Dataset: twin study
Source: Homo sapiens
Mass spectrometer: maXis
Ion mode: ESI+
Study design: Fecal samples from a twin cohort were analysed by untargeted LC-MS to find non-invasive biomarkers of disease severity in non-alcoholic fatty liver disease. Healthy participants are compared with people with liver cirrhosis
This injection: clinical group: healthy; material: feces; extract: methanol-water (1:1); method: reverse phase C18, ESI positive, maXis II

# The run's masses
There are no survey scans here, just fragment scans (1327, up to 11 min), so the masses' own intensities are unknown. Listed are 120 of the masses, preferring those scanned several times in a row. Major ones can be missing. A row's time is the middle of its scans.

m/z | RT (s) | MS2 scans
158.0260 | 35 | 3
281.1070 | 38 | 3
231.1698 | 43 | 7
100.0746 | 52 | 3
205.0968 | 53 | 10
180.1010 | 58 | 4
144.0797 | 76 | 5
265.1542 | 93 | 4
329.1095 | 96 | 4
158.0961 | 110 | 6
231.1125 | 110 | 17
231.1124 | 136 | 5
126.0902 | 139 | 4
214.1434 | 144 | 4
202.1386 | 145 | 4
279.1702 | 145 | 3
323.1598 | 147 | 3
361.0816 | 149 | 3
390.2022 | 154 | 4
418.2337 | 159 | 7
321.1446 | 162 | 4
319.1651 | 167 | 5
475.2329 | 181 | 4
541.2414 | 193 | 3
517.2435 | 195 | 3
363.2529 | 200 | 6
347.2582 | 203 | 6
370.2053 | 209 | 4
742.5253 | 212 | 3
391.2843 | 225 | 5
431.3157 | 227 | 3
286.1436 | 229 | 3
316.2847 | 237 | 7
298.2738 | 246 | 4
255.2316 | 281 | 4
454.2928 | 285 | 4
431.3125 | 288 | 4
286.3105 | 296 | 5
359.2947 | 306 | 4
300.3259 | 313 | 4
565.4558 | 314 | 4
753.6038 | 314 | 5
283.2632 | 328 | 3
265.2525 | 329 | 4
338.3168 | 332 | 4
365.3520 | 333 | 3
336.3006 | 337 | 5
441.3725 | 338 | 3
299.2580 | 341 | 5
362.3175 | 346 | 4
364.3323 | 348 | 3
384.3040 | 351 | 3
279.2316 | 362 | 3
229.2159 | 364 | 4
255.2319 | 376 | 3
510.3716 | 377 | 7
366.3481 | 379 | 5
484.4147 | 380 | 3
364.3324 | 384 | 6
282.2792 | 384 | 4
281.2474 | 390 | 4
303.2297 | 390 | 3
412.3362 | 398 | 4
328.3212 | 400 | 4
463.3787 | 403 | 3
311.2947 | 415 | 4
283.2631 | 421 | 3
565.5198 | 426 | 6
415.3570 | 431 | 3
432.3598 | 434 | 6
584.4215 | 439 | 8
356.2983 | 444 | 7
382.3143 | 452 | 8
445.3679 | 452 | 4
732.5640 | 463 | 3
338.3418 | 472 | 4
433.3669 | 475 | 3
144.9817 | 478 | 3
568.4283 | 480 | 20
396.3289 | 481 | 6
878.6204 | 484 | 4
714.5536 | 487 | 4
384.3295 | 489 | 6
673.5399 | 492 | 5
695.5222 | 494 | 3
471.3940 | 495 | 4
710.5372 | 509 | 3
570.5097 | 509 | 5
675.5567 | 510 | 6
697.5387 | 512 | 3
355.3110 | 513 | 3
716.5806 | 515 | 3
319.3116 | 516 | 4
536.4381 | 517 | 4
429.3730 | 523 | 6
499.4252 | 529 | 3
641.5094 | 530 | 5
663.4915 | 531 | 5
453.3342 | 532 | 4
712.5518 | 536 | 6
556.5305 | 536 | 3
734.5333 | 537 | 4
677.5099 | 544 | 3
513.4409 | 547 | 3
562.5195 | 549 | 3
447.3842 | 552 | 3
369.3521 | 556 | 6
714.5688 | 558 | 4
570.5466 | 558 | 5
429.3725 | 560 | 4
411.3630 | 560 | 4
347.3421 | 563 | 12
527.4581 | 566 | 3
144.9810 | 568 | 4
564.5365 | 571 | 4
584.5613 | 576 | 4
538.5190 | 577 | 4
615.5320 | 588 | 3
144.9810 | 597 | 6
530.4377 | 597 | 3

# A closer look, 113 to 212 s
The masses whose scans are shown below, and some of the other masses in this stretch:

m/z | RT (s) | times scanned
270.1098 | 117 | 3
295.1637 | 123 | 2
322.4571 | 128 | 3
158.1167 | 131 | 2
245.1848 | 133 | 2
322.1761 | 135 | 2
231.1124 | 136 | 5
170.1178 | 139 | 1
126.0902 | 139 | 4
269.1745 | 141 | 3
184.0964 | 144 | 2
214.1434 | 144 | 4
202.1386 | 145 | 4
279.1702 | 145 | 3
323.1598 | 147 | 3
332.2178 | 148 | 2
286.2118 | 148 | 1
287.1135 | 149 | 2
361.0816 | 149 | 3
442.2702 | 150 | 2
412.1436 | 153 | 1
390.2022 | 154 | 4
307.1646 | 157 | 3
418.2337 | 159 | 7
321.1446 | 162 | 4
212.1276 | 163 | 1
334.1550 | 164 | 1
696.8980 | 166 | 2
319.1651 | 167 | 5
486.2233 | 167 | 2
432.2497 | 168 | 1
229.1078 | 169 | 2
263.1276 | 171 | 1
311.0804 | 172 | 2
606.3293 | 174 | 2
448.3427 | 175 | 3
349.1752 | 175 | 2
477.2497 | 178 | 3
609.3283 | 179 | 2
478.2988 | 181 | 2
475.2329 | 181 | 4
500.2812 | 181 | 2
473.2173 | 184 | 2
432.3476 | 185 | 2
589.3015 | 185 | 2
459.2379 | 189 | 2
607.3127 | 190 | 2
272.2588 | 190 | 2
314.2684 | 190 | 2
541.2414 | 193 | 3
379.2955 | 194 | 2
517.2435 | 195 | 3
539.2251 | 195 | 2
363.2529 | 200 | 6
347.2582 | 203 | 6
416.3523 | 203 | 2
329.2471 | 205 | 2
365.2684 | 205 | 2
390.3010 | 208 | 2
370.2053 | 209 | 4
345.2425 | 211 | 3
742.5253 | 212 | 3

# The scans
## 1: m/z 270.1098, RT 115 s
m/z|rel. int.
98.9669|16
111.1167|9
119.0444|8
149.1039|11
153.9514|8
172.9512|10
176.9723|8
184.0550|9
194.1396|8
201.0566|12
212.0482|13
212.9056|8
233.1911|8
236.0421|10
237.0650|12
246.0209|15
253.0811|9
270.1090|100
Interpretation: Tentative composition C14H17NNaO3+. This ion alone may not settle the call.

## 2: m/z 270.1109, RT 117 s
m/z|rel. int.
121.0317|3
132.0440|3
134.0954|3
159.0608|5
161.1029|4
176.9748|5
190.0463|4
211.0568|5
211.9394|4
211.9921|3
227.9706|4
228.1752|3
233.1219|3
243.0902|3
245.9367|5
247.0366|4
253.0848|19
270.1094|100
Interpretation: Tentative composition C14H17NNaO3+. This ion alone may not settle the call.

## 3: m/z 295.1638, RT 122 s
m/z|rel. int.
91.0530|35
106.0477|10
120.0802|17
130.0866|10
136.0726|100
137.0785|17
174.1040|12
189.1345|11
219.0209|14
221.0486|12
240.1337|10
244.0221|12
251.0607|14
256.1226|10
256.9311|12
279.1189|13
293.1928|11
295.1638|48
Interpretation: [M+H]+ of C15H22N2O4; a weak lead is H-Tyr-Ile-OH, CCC(C)C(NC(=O)C(N)Cc1ccc(O)cc1)C(=O)O or something close to it. Likely class: Carboxylic acids and derivatives. A better scan would help confirm this.
Peak assignments:
91.0530 C7H7+
120.0802 C8H10N+
240.1337 C13H20O4+•
295.1638 precursor

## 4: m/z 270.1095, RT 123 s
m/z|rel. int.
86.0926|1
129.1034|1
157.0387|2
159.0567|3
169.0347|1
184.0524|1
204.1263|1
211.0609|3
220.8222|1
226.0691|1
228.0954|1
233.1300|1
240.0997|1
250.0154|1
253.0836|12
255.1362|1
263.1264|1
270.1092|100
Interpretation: Tentative composition C14H17NNaO3+. This ion alone may not settle the call.

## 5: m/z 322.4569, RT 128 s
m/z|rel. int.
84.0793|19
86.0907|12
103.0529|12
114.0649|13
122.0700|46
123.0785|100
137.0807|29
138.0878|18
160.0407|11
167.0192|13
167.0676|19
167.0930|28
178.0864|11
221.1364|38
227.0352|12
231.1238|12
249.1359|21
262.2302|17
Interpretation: Fragments with one fitting formula: 122.0700 C6H8N3+, 114.0649 C4H8N3O+, 103.0529 C8H7+. No formula scored well. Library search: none.

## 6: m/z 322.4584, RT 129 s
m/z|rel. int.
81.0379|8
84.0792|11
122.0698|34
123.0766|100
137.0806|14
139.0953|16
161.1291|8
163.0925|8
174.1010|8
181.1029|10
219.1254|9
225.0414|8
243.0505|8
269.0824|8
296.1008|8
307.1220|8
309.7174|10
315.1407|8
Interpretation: Fragments with one fitting formula: 122.0698 C6H8N3+. No formula scored well. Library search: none.

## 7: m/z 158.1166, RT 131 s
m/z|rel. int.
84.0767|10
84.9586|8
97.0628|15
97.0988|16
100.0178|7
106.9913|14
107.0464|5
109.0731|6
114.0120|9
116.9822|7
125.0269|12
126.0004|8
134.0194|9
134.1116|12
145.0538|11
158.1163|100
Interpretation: Tentative composition C8H16NO2+. A better scan would help confirm this.

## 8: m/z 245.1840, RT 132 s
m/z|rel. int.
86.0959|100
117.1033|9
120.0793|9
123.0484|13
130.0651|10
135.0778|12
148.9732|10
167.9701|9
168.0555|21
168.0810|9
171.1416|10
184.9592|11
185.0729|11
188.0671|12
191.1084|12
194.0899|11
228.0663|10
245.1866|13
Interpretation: Fragments with one fitting formula: 86.0959 C5H12N+. Possible markers: 86.0959 (leucine or isoleucine immonium). No formula scored well. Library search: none.

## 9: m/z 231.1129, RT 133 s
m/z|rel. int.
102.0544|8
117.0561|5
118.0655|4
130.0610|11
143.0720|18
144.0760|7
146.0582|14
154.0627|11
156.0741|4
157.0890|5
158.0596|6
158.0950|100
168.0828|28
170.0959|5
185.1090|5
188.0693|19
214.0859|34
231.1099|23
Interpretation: Likely Tetrahydroharman-3-carboxylic acid, CC1NC(C(=O)O)Cc2c1[nH]c1ccccc21 (C13H14N2O2, [M+H]+).
Peak assignments:
102.0544 C4H8NO2+
143.0720 C10H9N+•
146.0582 C9H8NO+
158.0596 C10H8NO+
158.0950 C11H12N+
170.0959 C12H12N+
188.0693 C11H10NO2+
214.0859 C13H12NO2+
231.1099 precursor
Chance of each structure for C13H14N2O2 [M+H]+:
Tetrahydroharman-3-carboxylic acid, CC1NC(C(=O)O)Cc2c1[nH]c1ccccc21, p=72%
none of these, p=28%

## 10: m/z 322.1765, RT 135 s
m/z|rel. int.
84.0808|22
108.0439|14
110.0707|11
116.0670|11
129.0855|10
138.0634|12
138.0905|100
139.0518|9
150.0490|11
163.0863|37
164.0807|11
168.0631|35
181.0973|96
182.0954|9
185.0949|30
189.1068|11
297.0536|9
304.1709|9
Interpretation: Tentative composition C16H24N3O4+. A better scan would help confirm this.
Peak assignments:
84.0808 C5H10N+
108.0439 C6H6NO+
110.0707 C5H8N3+
138.0905 C8H12NO+
163.0863 C9H11N2O+
164.0807 C8H10N3O+
182.0954 C13H12N+
185.0949 C13H13O+

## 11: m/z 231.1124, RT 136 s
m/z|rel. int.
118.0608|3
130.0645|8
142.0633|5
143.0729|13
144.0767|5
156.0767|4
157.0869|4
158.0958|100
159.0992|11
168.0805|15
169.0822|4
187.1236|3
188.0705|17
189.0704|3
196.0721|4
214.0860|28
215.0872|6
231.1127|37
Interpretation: Likely Tetrahydroharman-3-carboxylic acid, CC1NC(C(=O)O)Cc2c1[nH]c1ccccc21 (C13H14N2O2, [M+H]+).
Peak assignments:
130.0645 C9H8N+ indolylmethyl (quinolinium)
142.0633 C10H8N+
143.0729 C10H9N+•
158.0958 C11H12N+
168.0805 C12H10N+
188.0705 C11H10NO2+
214.0860 C13H12NO2+
Chance of each structure for C13H14N2O2 [M+H]+:
Tetrahydroharman-3-carboxylic acid, CC1NC(C(=O)O)Cc2c1[nH]c1ccccc21, p=73%
none of these, p=27%

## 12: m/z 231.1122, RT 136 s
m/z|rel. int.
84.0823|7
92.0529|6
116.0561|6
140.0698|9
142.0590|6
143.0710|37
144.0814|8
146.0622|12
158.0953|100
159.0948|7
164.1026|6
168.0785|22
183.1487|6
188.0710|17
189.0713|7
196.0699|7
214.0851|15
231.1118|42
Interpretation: Likely formula C13H14N2O2 ([M+H]+, ion C13H15N2O2+).
Peak assignments:
140.0698 C7H10NO2+
158.0953 C11H12N+
214.0851 C13H12NO2+
231.1118 precursor
Chance of each structure for C13H14N2O2 [M+H]+:
Tetrahydroharman-3-carboxylic acid, CC1NC(C(=O)O)Cc2c1[nH]c1ccccc21, p=23%
none of these, p=77%

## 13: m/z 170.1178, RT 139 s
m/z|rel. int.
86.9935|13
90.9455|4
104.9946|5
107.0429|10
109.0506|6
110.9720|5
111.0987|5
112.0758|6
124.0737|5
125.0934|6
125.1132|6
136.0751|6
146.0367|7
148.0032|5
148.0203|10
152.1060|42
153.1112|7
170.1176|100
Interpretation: Tentative composition C9H16NO2+.

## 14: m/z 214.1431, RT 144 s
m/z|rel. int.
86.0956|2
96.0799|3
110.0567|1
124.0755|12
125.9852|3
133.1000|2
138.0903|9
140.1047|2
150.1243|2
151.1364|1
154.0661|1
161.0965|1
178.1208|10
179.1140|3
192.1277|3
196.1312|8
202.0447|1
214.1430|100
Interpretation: Composition C11H20NO3+; not identified further.
Peak assignments:
86.0956 C5H12N+
96.0799 C6H10N+
124.0755 C7H10NO+
133.1000 C10H13+
138.0903 C8H12NO+
178.1208 C11H16NO+
196.1312 C11H18NO2+
214.1430 precursor

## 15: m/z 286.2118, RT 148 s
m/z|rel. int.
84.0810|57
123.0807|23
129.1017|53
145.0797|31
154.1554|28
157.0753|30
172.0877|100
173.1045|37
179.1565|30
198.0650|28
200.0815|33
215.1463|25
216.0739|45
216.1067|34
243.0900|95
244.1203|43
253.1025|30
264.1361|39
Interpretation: Fragments with one fitting formula: 129.1017 C6H13N2O+, 84.0810 C5H10N+. Possible markers: 84.0810 (lysine or pipecolate immonium). No formula scored well. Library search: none.

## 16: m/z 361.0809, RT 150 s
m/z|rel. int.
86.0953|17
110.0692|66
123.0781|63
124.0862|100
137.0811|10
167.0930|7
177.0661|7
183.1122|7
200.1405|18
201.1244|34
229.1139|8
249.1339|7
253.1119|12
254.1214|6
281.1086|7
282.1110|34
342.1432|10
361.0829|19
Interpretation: Fragments with one fitting formula: 124.0862 C6H10N3+, 86.0953 C5H12N+. Possible markers: 86.0953 (leucine or isoleucine immonium). No formula scored well. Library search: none.

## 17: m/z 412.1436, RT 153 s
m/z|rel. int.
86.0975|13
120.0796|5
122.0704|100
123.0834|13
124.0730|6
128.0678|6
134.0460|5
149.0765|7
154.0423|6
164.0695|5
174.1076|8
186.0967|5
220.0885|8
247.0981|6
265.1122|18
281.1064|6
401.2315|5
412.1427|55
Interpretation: Fragments with one fitting formula: 122.0704 C6H8N3+, 120.0796 C8H10N+. Ranked ion formulas (unconfirmed): C20H22N5O3S+ 0.20. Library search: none.

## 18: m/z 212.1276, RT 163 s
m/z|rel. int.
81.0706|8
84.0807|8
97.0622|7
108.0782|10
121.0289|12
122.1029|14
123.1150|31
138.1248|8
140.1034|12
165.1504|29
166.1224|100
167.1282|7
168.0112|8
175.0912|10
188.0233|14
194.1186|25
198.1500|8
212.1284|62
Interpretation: Neutral losses: CH2O2 to 166.1224. Fragments with one fitting formula: 166.1224 C10H16NO+, 84.0807 C5H10N+. No formula scored well. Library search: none.

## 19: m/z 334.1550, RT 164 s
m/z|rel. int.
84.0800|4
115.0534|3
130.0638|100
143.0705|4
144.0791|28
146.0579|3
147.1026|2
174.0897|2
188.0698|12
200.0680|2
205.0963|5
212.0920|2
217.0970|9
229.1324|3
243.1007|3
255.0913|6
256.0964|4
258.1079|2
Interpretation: [M+H]+ of C20H19N3O2; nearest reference O=C(O)C(Cc1c[nH]c2ccccc12)NCc1c[nH]c2ccccc12, or a close isomer.
Peak assignments:
130.0638 C9H8N+
144.0791 C10H10N+
188.0698 C11H10NO2+
205.0963 C11H13N2O2+
217.0970 C12H13N2O2+

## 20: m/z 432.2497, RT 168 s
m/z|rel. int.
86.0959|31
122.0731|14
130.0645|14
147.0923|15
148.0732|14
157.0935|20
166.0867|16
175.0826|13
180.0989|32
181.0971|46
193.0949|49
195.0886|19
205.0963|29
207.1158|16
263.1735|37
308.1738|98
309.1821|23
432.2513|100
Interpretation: Fragments with one fitting formula: 130.0645 C9H8N+, 86.0959 C5H12N+. Possible markers: 86.0959 (leucine or isoleucine immonium). No formula scored well. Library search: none.

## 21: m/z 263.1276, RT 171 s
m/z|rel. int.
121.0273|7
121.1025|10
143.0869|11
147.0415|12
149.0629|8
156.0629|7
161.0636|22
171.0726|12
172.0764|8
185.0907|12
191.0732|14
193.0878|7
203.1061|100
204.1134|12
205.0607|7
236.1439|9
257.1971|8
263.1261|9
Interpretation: Composition C15H19O4+; not identified further.
Peak assignments:
121.0273 C7H5O2+
203.1061 C13H15O2+
204.1134 C13H16O2+•
263.1261 precursor

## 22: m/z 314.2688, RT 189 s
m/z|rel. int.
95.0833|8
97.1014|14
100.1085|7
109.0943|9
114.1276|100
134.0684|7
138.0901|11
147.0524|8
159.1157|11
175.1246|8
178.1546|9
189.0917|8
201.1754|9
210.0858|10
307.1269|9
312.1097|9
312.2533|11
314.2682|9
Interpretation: Composition C18H36NO3+; not identified further.
Peak assignments:
97.1014 C7H13+
114.1276 C7H16N+
138.0901 C8H12NO+
159.1157 C12H15+
314.2682 precursor

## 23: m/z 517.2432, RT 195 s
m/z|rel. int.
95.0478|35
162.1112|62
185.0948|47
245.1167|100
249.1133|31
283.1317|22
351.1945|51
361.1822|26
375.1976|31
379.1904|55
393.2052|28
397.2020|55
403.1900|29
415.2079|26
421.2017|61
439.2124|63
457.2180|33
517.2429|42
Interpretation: Likely formula C28H36O9 ([M+H]+, ion C28H37O9+).
Peak assignments:
95.0478 C6H7O+
185.0948 C13H13O+
245.1167 C15H17O3+
283.1317 C18H19O3+
351.1945 C23H27O3+
361.1822 C17H29O8+
375.1976 C18H31O8+
393.2052 C25H29O4+
403.1900 C26H27O4+
415.2079 C24H31O6+
457.2180 C26H33O7+
517.2429 precursor

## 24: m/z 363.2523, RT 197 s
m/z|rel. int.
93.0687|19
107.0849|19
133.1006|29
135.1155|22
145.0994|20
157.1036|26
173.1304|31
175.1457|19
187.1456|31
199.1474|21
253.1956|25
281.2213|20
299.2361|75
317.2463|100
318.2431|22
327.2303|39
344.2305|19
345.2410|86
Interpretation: Composition C22H35O4+; not identified further.
Peak assignments:
93.0687 C7H9+
107.0849 C8H11+
133.1006 C10H13+
135.1155 C10H15+
145.0994 C11H13+
199.1474 C15H19+
299.2361 C21H31O+
317.2463 C21H33O2+
327.2303 C22H31O2+
345.2410 C22H33O3+

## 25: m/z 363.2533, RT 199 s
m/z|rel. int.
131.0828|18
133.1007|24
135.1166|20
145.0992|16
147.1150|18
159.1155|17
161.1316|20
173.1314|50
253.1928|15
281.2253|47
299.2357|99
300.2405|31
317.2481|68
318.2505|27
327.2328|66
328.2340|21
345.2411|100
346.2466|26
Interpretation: Likely formula C22H34O4 ([M+H]+, ion C22H35O4+).
Peak assignments:
133.1007 C10H13+
135.1166 C10H15+
147.1150 C11H15+
159.1155 C12H15+
161.1316 C12H17+
173.1314 C13H17+
253.1928 C19H25+
281.2253 C21H29+
299.2357 C21H31O+
345.2411 C22H33O3+

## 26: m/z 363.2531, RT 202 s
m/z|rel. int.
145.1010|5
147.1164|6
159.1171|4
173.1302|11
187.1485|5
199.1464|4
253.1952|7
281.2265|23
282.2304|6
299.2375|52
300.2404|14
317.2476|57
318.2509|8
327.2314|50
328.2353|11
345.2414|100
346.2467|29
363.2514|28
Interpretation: Composition C22H35O4+; not identified further. A better scan would help confirm this.

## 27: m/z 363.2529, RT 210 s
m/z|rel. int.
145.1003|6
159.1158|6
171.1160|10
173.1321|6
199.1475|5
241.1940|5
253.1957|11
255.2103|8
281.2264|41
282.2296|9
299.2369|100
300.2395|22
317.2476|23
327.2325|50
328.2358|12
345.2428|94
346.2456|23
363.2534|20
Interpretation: Composition C22H35O4+; not identified further. A better scan would help confirm this.

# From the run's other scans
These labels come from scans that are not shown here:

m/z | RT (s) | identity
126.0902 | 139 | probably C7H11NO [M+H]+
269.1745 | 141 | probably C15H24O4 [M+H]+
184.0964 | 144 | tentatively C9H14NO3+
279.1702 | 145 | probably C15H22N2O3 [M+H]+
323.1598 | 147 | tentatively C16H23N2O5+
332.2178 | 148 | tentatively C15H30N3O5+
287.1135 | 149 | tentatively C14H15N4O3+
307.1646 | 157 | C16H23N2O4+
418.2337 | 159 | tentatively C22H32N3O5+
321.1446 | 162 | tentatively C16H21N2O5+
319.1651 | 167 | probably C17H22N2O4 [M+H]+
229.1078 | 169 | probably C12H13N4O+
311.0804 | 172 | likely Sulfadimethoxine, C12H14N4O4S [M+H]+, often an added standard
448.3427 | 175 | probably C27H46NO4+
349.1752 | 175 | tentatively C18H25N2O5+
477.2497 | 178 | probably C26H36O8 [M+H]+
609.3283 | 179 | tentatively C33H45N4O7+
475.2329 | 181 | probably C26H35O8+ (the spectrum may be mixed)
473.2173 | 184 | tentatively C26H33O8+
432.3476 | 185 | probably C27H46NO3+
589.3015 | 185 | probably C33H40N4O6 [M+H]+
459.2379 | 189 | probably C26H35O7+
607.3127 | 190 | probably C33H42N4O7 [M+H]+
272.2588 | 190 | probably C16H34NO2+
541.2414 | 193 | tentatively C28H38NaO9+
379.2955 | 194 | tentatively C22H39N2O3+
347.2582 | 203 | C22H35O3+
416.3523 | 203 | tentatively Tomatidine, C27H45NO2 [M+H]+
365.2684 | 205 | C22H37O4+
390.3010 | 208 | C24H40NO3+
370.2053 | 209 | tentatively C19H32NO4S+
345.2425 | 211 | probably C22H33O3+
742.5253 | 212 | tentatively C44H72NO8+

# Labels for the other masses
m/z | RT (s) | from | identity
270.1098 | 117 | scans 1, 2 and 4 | tentatively C14H17NNaO3+
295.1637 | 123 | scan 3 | tentatively H-Tyr-Ile-OH or an isomer, C15H22N2O4 [M+H]+
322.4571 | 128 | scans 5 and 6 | unknown
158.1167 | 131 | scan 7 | tentatively C8H16NO2+
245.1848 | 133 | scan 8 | unknown
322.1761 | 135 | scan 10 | tentatively C16H24N3O4+
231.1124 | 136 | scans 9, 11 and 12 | likely Tetrahydroharman-3-carboxylic acid, C13H14N2O2 [M+H]+
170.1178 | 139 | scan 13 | tentatively C9H16NO2+
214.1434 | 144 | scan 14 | C11H20NO3+
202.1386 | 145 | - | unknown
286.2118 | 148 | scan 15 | unknown
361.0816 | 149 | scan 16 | unknown
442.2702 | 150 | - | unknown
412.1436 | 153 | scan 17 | unknown
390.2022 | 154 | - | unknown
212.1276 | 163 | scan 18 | unknown
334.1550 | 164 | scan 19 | tentatively O=C(O)C(Cc1c[nH]c2ccccc12)NCc1c[nH]c2ccccc12 or an isomer, C20H19N3O2 [M+H]+
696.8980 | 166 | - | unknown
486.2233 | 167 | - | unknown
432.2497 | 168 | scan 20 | unknown
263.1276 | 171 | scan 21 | C15H19O4+
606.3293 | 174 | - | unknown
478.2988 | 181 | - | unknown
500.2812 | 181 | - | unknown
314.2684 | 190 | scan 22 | C18H36NO3+
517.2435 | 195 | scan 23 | probably C28H36O9 [M+H]+
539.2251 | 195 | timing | probably [M+Na]+ of the molecule that gives 517.2435 (C28H36O9)
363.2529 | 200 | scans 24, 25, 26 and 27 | probably C22H34O4 [M+H]+
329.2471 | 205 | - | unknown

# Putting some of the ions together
- At 195 s, 2 masses probably come from one molecule, C28H36O9: 517.2435 [M+H]+ and 539.2251 [M+Na]+.